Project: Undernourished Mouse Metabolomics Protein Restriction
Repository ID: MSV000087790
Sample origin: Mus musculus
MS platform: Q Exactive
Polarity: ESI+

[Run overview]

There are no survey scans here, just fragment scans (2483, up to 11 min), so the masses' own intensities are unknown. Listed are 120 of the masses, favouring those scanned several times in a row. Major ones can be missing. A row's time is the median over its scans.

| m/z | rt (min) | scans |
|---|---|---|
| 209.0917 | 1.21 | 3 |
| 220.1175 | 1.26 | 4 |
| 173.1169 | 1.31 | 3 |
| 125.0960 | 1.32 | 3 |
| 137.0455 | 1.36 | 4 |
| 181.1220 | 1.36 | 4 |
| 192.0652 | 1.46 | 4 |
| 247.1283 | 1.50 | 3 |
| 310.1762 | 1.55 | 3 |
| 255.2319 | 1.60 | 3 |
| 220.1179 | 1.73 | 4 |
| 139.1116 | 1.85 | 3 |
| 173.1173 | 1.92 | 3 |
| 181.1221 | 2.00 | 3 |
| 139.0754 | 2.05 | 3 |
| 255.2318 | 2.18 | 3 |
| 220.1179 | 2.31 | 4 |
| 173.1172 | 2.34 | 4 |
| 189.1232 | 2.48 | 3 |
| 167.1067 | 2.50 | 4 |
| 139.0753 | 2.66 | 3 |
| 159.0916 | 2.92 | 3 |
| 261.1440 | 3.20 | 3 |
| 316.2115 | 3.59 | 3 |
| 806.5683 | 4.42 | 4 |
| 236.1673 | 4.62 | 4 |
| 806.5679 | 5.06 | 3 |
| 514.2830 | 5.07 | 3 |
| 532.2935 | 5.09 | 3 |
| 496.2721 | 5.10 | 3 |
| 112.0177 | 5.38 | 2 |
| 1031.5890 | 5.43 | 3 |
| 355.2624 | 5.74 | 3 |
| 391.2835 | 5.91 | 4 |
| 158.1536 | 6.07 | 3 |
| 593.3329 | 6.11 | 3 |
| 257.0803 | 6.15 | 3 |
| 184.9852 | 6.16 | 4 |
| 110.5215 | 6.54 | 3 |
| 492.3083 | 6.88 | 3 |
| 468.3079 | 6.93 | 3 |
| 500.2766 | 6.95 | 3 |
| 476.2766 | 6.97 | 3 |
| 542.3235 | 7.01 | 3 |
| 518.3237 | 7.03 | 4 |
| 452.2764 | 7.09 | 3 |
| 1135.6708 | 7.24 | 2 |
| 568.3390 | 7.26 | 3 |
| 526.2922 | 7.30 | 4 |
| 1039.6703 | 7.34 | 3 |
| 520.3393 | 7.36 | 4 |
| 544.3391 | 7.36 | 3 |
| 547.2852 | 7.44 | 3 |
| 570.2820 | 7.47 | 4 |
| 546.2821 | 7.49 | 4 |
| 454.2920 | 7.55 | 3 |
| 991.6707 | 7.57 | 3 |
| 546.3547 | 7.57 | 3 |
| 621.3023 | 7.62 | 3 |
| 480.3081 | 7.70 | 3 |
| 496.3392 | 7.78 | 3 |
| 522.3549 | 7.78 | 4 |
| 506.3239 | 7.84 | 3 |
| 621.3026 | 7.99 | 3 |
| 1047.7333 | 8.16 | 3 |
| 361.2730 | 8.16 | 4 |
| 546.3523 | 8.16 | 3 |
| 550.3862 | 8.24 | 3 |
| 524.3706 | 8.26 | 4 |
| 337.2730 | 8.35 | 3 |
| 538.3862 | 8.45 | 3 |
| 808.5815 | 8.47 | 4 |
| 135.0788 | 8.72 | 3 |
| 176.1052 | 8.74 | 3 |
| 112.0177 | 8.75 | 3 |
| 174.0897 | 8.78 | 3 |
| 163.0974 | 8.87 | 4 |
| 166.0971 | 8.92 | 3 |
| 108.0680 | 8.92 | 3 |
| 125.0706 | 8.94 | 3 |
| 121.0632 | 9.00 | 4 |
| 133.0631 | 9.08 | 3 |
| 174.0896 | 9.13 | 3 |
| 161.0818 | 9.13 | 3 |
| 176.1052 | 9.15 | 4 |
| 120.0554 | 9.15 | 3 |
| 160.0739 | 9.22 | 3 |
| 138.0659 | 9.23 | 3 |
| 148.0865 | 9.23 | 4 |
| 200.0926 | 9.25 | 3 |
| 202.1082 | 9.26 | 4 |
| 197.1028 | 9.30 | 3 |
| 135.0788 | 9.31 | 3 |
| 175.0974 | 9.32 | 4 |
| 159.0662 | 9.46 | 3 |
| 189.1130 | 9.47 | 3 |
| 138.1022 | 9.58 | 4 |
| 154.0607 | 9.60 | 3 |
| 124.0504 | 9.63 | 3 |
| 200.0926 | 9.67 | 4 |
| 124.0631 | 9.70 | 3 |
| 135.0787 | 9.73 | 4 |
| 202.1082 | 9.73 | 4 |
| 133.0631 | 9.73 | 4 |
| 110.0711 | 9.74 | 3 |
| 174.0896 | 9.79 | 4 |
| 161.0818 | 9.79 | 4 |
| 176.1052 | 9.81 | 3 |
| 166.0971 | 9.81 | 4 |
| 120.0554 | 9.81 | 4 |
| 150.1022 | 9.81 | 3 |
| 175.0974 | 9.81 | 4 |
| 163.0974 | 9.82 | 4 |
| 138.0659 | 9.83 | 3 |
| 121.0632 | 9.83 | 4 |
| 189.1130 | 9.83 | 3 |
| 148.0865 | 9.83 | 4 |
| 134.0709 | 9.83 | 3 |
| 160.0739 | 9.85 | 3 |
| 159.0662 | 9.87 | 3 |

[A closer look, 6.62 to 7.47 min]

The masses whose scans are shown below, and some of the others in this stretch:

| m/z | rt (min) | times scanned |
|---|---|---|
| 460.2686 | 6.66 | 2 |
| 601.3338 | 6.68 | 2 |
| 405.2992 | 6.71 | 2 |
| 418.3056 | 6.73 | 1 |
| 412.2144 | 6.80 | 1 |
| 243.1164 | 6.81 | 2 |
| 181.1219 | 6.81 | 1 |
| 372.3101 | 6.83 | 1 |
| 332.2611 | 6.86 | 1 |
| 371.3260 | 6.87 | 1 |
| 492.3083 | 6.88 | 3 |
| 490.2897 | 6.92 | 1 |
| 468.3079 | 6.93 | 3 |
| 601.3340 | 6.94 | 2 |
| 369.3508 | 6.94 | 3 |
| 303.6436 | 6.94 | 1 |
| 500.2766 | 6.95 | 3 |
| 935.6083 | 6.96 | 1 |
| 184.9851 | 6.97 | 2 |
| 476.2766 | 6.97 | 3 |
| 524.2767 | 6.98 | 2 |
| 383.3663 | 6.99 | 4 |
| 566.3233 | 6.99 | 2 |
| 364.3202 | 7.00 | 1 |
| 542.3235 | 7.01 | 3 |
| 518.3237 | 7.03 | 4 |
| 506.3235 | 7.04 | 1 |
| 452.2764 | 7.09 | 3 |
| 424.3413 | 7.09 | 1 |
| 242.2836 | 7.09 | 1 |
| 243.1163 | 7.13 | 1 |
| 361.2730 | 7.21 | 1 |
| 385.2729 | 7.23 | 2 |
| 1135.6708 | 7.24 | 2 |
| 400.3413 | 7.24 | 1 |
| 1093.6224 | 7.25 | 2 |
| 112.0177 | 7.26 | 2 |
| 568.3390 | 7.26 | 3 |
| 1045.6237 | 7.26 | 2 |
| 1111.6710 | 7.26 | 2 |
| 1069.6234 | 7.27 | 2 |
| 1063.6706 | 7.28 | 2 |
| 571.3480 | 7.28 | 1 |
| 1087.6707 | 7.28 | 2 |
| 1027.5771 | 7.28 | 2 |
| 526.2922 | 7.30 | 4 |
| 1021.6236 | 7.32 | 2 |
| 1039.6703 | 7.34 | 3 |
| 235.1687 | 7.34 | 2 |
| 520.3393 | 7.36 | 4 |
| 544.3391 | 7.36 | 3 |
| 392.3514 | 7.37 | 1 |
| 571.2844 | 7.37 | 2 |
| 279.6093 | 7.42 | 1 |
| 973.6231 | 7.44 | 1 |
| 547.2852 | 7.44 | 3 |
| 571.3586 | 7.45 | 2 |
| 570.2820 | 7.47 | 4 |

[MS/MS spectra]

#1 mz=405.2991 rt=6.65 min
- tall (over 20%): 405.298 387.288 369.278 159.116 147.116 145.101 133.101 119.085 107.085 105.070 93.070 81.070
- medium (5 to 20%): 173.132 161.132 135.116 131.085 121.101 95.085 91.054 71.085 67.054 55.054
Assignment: COC(=O)CCC(C)C1CCC2C3CC(=O)C4CC(O)CCC4(C)C3CCC12C or a close isomer (C25H40O4, [M+H]+). Likely class: Steroids and steroid derivatives.
Candidates for C25H40O4 [M+H]+, with the chance of each:
COC(=O)CCC(C)C1CCC2C3CC(=O)C4CC(O)CCC4(C)C3CCC12C 18%
COC(=O)CCC(C)C1CCC2C3C(=O)CC4CC(O)CCC4(C)C3CCC12C 11%
COC(=O)CCC(C)C1CCC2C3CCC4CC(O)CCC4(C)C34OC4CC12C 6%
COC(=O)CCC(C)C1CCC2C3CCC4COC(=O)CCC4(C)C3CCC12C 3%
COC(=O)CCC(C)C1CCC2C3CCC4CC(=O)CCC4(C)C3CC(O)C12C 3%
something else 59%
Fragment ions:
405.298 = C25H41O4+ precursor
387.288 = C25H39O3+ loss of H2O
369.278 = C25H37O2+ loss of 2 H2O
173.132 = C13H17+
161.132 = C12H17+
159.116 = C12H15+
147.116 = C11H15+
145.101 = C11H13+
135.116 = C10H15+
133.101 = C10H13+
131.085 = C10H11+
121.101 = C9H13+
119.085 = C9H11+
107.085 = C8H11+
105.070 = C8H9+
95.085 = C7H11+
93.070 = C7H9+
91.054 = C7H7+
81.070 = C6H9+
71.085 = C5H11+
67.054 = C5H7+
55.054 = C4H7+

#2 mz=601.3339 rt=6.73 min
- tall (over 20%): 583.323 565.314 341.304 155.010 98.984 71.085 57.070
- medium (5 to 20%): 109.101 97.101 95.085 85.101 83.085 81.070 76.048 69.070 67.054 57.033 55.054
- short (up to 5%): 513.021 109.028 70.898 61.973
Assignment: Likely the lipid LPI 18:0 (C27H53O12P, [M+H]+).
Fragment ions:
583.323 = C27H52O11P+ loss of H2O
341.304 = C21H41O3+
155.010 = C3H8O5P+
109.101 = C8H13+
109.028 = C6H5O2+
98.984 = H4O4P+
97.101 = C7H13+
95.085 = C7H11+
85.101 = C6H13+
83.085 = C6H11+
81.070 = C6H9+
71.085 = C5H11+
69.070 = C5H9+
67.054 = C5H7+
57.070 = C4H9+
57.033 = C3H5O+
55.054 = C4H7+

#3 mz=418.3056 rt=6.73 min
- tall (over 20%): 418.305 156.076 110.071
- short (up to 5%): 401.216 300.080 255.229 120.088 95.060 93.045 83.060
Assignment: Likely formula C24H39N3O3 ([M+H]+, ion C24H40N3O3+).
Fragment ions:
418.305 = C24H40N3O3+ precursor
156.076 = C6H10N3O2+
110.071 = C5H8N3+
95.060 = C5H7N2+
83.060 = C4H7N2+

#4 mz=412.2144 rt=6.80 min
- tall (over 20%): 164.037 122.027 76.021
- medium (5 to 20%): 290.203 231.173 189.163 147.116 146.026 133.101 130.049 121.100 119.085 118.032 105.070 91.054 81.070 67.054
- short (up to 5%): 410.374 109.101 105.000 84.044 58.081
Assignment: Likely formula C21H33NO5S ([M+H]+, ion C21H34NO5S+). Likely class: Carboxylic acids and derivatives.
Candidates for C21H33NO5S [M+H]+, with the chance of each:
CCCCCCCC=CC=CC=CC(CC(=O)O)SCC(NC(C)=O)C(=O)O (in silico) 14%
CCCCCC=CC=CC=CC(CCCC(=O)O)SCC(NC(C)=O)C(=O)O (in silico) 3%
something else 83%
Fragment ions:
231.173 = C16H23O+
189.163 = C14H21+
164.037 = C5H10NO3S+
147.116 = C11H15+
146.026 = C5H8NO2S+
133.101 = C10H13+
130.049 = C5H8NO3+
122.027 = C3H8NO2S+
121.100 = C9H13+
119.085 = C9H11+
118.032 = C4H8NOS+
109.101 = C8H13+
105.070 = C8H9+
105.000 = C3H5O2S+
91.054 = C7H7+
84.044 = C4H6NO+
81.070 = C6H9+
76.021 = C2H6NS+
67.054 = C5H7+

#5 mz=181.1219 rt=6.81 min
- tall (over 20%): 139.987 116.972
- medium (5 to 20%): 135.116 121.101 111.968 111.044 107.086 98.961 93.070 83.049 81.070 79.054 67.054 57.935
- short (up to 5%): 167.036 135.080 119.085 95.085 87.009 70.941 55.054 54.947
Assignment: Likely formula C11H16O2 ([M+H]+, ion C11H17O2+). Much of the strong signal is not assigned to this ion.

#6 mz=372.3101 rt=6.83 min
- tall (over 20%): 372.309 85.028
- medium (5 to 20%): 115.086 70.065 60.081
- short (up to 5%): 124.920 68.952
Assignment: Composition C21H42NO4+; not identified further.
Fragment ions:
372.309 = C21H42NO4+ precursor
85.028 = C4H5O2+
70.065 = C4H8N+
60.081 = C3H10N+

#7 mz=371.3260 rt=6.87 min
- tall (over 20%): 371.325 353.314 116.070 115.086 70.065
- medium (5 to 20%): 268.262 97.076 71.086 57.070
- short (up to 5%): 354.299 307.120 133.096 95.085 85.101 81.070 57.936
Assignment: [M+H]+ of C21H42N2O3. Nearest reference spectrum Ornithine-C16:0, CCCCCCCCCCCCCCCC(=O)NC(CCCN)C(=O)O; the fit is partial, so an isomer is as likely. Chain isomers are possible.
Fragment ions:
371.325 = C21H43N2O3+ precursor
133.096 = C5H13N2O2+
116.070 = C5H10NO2+
115.086 = C5H11N2O+
97.076 = C5H9N2+
95.085 = C7H11+
85.101 = C6H13+
81.070 = C6H9+
71.086 = C5H11+
70.065 = C4H8N+
57.070 = C4H9+

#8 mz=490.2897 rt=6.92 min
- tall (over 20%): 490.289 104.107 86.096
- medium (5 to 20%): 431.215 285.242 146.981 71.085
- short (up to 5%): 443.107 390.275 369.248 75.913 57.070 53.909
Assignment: LPC 14:0, C22H46NO7P, [M+Na]+ (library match). Compound class: lysophosphatidylcholine.
Fragment ions:
490.289 = C22H46NNaO7P+ precursor
431.215 = C19H37NaO7P+ loss of C3H9N
285.242 = C17H33O3+
146.981 = C2H5NaO4P+
104.107 = C5H14NO+
86.096 = C5H12N+

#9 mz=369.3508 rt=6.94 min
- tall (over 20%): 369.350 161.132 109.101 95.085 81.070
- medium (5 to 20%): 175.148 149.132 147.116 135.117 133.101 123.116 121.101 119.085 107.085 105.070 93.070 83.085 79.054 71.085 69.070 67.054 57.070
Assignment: Composition C27H45+; not identified further.
Fragment ions:
369.350 = C27H45+ precursor
175.148 = C13H19+
161.132 = C12H17+
149.132 = C11H17+
147.116 = C11H15+
135.117 = C10H15+
133.101 = C10H13+
123.116 = C9H15+
121.101 = C9H13+
119.085 = C9H11+
109.101 = C8H13+
107.085 = C8H11+
105.070 = C8H9+
95.085 = C7H11+
93.070 = C7H9+
83.085 = C6H11+
81.070 = C6H9+
79.054 = C6H7+
71.085 = C5H11+
69.070 = C5H9+
67.054 = C5H7+
57.070 = C4H9+

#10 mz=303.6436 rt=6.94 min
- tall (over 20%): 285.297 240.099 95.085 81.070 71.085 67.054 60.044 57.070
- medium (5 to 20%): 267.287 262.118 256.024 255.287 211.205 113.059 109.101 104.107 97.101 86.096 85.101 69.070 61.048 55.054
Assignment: Fragments with one fitting formula: 97.101 C7H13+, 95.085 C7H11+, 86.096 C5H12N+, 85.101 C6H13+, 81.070 C6H9+, 71.085 C5H11+, 69.070 C5H9+, 67.054 C5H7+, 60.044 C2H6NO+, 57.070 C4H9+, 55.054 C4H7+.

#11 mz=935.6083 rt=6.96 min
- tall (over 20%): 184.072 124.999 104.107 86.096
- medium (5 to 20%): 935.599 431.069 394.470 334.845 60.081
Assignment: Elutes with scan 8, and the two masses fit one molecule, C22H46NO7P, as [M+Na]+ there and [2M+H]+ here. So this ion is probably C44H93N2O14P2+.
Fragment ions:
935.599 = C44H93N2O14P2+ precursor
184.072 = C5H15NO4P+
124.999 = C2H6O4P+
104.107 = C5H14NO+
86.096 = C5H12N+
60.081 = C3H10N+

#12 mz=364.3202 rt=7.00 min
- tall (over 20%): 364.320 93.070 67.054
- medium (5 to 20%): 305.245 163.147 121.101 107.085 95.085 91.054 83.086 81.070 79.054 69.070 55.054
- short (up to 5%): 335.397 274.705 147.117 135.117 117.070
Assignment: Likely formula C23H42NO2 ([M]+, ion C23H42NO2+).
Fragment ions:
364.320 = C23H42NO2+ precursor
163.147 = C12H19+
147.117 = C11H15+
135.117 = C10H15+
121.101 = C9H13+
117.070 = C9H9+
107.085 = C8H11+
95.085 = C7H11+
93.070 = C7H9+
91.054 = C7H7+
83.086 = C6H11+
81.070 = C6H9+
79.054 = C6H7+
69.070 = C5H9+
67.054 = C5H7+
55.054 = C4H7+

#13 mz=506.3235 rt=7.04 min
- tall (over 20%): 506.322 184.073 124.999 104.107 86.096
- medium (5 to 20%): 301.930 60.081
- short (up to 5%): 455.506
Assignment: Lipid: LPC 17:2 (C25H48NO7P, [M+H]+).
Fragment ions:
506.322 = C25H49NO7P+ precursor
184.073 = C5H15NO4P+
124.999 = C2H6O4P+
104.107 = C5H14NO+
86.096 = C5H12N+
60.081 = C3H10N+

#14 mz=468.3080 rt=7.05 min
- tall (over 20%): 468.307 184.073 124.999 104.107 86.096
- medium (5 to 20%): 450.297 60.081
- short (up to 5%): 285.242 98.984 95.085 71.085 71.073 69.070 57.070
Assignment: Appears at about the same time as scan 8, and together they fit one molecule, C22H46NO7P, as [M+Na]+ there and [M+H]+ here. Level 3: LPC 14:0 | C22H46NO7P | [M+H]+.
Fragment ions:
468.307 = C22H47NO7P+ precursor
450.297 = C22H45NO6P+ loss of H2O
184.073 = C5H15NO4P+
124.999 = C2H6O4P+
104.107 = C5H14NO+
86.096 = C5H12N+
60.081 = C3H10N+
57.070 = C4H9+

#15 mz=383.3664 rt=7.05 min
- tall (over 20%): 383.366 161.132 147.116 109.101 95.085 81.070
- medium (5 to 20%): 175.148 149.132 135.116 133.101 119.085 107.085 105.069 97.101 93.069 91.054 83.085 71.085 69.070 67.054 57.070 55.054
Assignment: Composition C28H47+; not identified further. Likely class: Steroids and steroid derivatives.
Fragment ions:
383.366 = C28H47+ precursor
175.148 = C13H19+
161.132 = C12H17+
149.132 = C11H17+
147.116 = C11H15+
135.116 = C10H15+
133.101 = C10H13+
119.085 = C9H11+
109.101 = C8H13+
107.085 = C8H11+
105.069 = C8H9+
97.101 = C7H13+
95.085 = C7H11+
93.069 = C7H9+
91.054 = C7H7+
83.085 = C6H11+
81.070 = C6H9+
71.085 = C5H11+
69.070 = C5H9+
67.054 = C5H7+
57.070 = C4H9+
55.054 = C4H7+

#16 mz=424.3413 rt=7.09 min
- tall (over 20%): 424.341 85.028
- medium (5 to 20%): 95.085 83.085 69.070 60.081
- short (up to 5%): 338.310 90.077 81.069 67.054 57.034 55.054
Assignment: Composition C25H46NO4+; not identified further. Likely class: Fatty Acyls.
Fragment ions:
424.341 = C25H46NO4+ precursor
95.085 = C7H11+
85.028 = C4H5O2+
83.085 = C6H11+
69.070 = C5H9+
60.081 = C3H10N+

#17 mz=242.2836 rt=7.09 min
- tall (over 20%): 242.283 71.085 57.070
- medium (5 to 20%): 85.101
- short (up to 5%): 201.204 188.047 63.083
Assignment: Composition C16H36N+; not identified further. Likely class: Organonitrogen compounds.
Fragment ions:
242.283 = C16H36N+ precursor
85.101 = C6H13+
71.085 = C5H11+
57.070 = C4H9+

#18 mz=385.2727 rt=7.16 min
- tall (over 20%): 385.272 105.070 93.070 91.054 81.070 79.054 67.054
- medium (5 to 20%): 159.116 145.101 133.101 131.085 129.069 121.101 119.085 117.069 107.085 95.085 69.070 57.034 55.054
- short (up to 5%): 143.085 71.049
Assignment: Composition C25H37O3+; not identified further.
Fragment ions:
385.272 = C25H37O3+ precursor
159.116 = C12H15+
145.101 = C11H13+
143.085 = C11H11+
133.101 = C10H13+
131.085 = C10H11+
129.069 = C10H9+
121.101 = C9H13+
119.085 = C9H11+
117.069 = C9H9+
107.085 = C8H11+
105.070 = C8H9+
95.085 = C7H11+
93.070 = C7H9+
91.054 = C7H7+
81.070 = C6H9+
79.054 = C6H7+
71.049 = C4H7O+
69.070 = C5H9+
67.054 = C5H7+
57.034 = C3H5O+
55.054 = C4H7+

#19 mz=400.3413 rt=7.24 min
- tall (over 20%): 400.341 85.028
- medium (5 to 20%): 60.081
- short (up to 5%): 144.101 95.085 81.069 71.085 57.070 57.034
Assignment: Composition C23H46NO4+; not identified further.
Fragment ions:
400.341 = C23H46NO4+ precursor
85.028 = C4H5O2+
60.081 = C3H10N+

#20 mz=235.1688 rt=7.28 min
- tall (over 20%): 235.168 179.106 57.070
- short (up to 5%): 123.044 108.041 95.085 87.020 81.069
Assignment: Composition C15H23O2+; not identified further.
Fragment ions:
235.168 = C15H23O2+ precursor
179.106 = C11H15O2+ loss of C4H8
57.070 = C4H9+

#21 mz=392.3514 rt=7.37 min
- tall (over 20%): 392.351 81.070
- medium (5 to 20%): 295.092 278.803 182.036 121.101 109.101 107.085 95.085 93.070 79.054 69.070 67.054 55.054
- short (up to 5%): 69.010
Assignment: Ion formula probably C25H46NO2+.
Fragment ions:
392.351 = C25H46NO2+ precursor
121.101 = C9H13+
109.101 = C8H13+
107.085 = C8H11+
95.085 = C7H11+
93.070 = C7H9+
81.070 = C6H9+
79.054 = C6H7+
69.070 = C5H9+
67.054 = C5H7+
55.054 = C4H7+

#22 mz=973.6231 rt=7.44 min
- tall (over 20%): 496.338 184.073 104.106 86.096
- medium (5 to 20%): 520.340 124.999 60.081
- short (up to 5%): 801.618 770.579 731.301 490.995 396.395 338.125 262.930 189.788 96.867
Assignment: Fragments with one fitting formula: 104.106 C5H14NO+, 86.096 C5H12N+, 60.081 C3H10N+. Often a marker: 104.106 (choline); isomers are possible.

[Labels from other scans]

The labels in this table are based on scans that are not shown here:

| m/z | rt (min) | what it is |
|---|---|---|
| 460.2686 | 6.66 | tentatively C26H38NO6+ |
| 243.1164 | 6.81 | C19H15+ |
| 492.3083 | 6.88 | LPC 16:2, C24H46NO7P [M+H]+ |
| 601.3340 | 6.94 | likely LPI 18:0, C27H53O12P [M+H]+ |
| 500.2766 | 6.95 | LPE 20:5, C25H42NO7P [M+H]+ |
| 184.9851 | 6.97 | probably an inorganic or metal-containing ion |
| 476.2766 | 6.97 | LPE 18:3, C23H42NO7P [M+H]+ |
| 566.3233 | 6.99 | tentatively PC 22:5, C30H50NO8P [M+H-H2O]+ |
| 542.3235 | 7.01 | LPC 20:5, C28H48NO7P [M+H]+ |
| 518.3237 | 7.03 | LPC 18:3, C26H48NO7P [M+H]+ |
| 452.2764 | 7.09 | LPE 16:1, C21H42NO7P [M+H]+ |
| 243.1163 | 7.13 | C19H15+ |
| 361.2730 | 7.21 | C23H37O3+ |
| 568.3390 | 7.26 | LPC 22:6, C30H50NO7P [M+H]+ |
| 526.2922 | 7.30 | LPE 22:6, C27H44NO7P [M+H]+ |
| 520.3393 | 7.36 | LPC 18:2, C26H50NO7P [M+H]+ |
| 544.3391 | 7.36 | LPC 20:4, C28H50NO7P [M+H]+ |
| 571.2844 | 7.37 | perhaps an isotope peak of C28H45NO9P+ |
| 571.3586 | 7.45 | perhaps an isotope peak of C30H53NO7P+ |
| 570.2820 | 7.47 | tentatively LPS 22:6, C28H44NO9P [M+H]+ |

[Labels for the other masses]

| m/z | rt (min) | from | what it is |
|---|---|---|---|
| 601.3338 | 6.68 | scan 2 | likely LPI 18:0, C27H53O12P [M+H]+ |
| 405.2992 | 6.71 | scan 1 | COC(=O)CCC(C)C1CCC2C3CC(=O)C4CC(O)CCC4(C)C3CCC12C or an isomer, C25H40O4 [M+H]+ |
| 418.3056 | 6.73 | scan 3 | probably C24H39N3O3 [M+H]+ |
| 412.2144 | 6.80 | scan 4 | probably C21H33NO5S [M+H]+ |
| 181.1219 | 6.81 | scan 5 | probably C11H16O2 [M+H]+ (the spectrum may be mixed) |
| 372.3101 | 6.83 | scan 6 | C21H42NO4+ |
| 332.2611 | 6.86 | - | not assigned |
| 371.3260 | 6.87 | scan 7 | tentatively Ornithine-C16:0 or an isomer, C21H42N2O3 [M+H]+ |
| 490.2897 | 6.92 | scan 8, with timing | probably [M+Na]+ of the molecule that gives 468.3079 (LPC 14:0) |
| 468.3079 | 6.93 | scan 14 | LPC 14:0, C22H46NO7P [M+H]+ |
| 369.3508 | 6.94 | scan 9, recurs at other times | C27H45+ (perhaps background, or a peak's tail) |
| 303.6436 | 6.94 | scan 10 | not assigned |
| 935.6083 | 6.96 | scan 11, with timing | probably [2M+H]+ of the molecule that gives 468.3079 (LPC 14:0) |
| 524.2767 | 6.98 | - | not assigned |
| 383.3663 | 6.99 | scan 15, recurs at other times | C28H47+ (perhaps background, or a peak's tail) |
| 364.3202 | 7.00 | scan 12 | probably C23H42NO2 [M]+ |
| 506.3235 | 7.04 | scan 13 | LPC 17:2, C25H48NO7P [M+H]+ |
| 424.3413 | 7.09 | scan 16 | C25H46NO4+ |
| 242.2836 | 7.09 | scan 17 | C16H36N+ |
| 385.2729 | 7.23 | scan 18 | C25H37O3+ |
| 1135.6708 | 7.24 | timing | probably [2M+H]+ of the molecule that gives 568.3390 (LPC 22:6) |
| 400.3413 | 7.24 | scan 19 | C23H46NO4+ |
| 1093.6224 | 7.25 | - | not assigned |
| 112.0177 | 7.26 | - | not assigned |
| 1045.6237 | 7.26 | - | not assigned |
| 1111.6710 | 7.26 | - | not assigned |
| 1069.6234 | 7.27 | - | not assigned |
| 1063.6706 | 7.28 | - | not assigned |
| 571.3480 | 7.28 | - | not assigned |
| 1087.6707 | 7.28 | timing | probably [2M+H]+ of the molecule that gives 544.3391 (LPC 20:4) |
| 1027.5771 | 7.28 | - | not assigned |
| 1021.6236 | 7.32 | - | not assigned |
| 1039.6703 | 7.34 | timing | probably [2M+H]+ of the molecule that gives 520.3393 (LPC 18:2) |
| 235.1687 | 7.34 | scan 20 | C15H23O2+ |
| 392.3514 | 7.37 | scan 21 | tentatively C25H46NO2+ |
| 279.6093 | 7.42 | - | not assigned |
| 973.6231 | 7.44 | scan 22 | not assigned |
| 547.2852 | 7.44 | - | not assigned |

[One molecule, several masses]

- At 6.93 min, 3 masses probably come from one molecule, LPC 14:0 (C22H46NO7P): 468.3079 [M+H]+, 490.2897 [M+Na]+ and 935.6083 [2M+H]+.
- At 7.26 min, 2 masses probably come from one molecule, LPC 22:6 (C30H50NO7P): 568.3390 [M+H]+ and 1135.6708 [2M+H]+.
- At 7.36 min, 2 masses probably come from one molecule, LPC 18:2 (C26H50NO7P): 520.3393 [M+H]+ and 1039.6703 [2M+H]+.
- At 7.36 min, 2 masses probably come from one molecule, LPC 20:4 (C28H50NO7P): 544.3391 [M+H]+ and 1087.6707 [2M+H]+.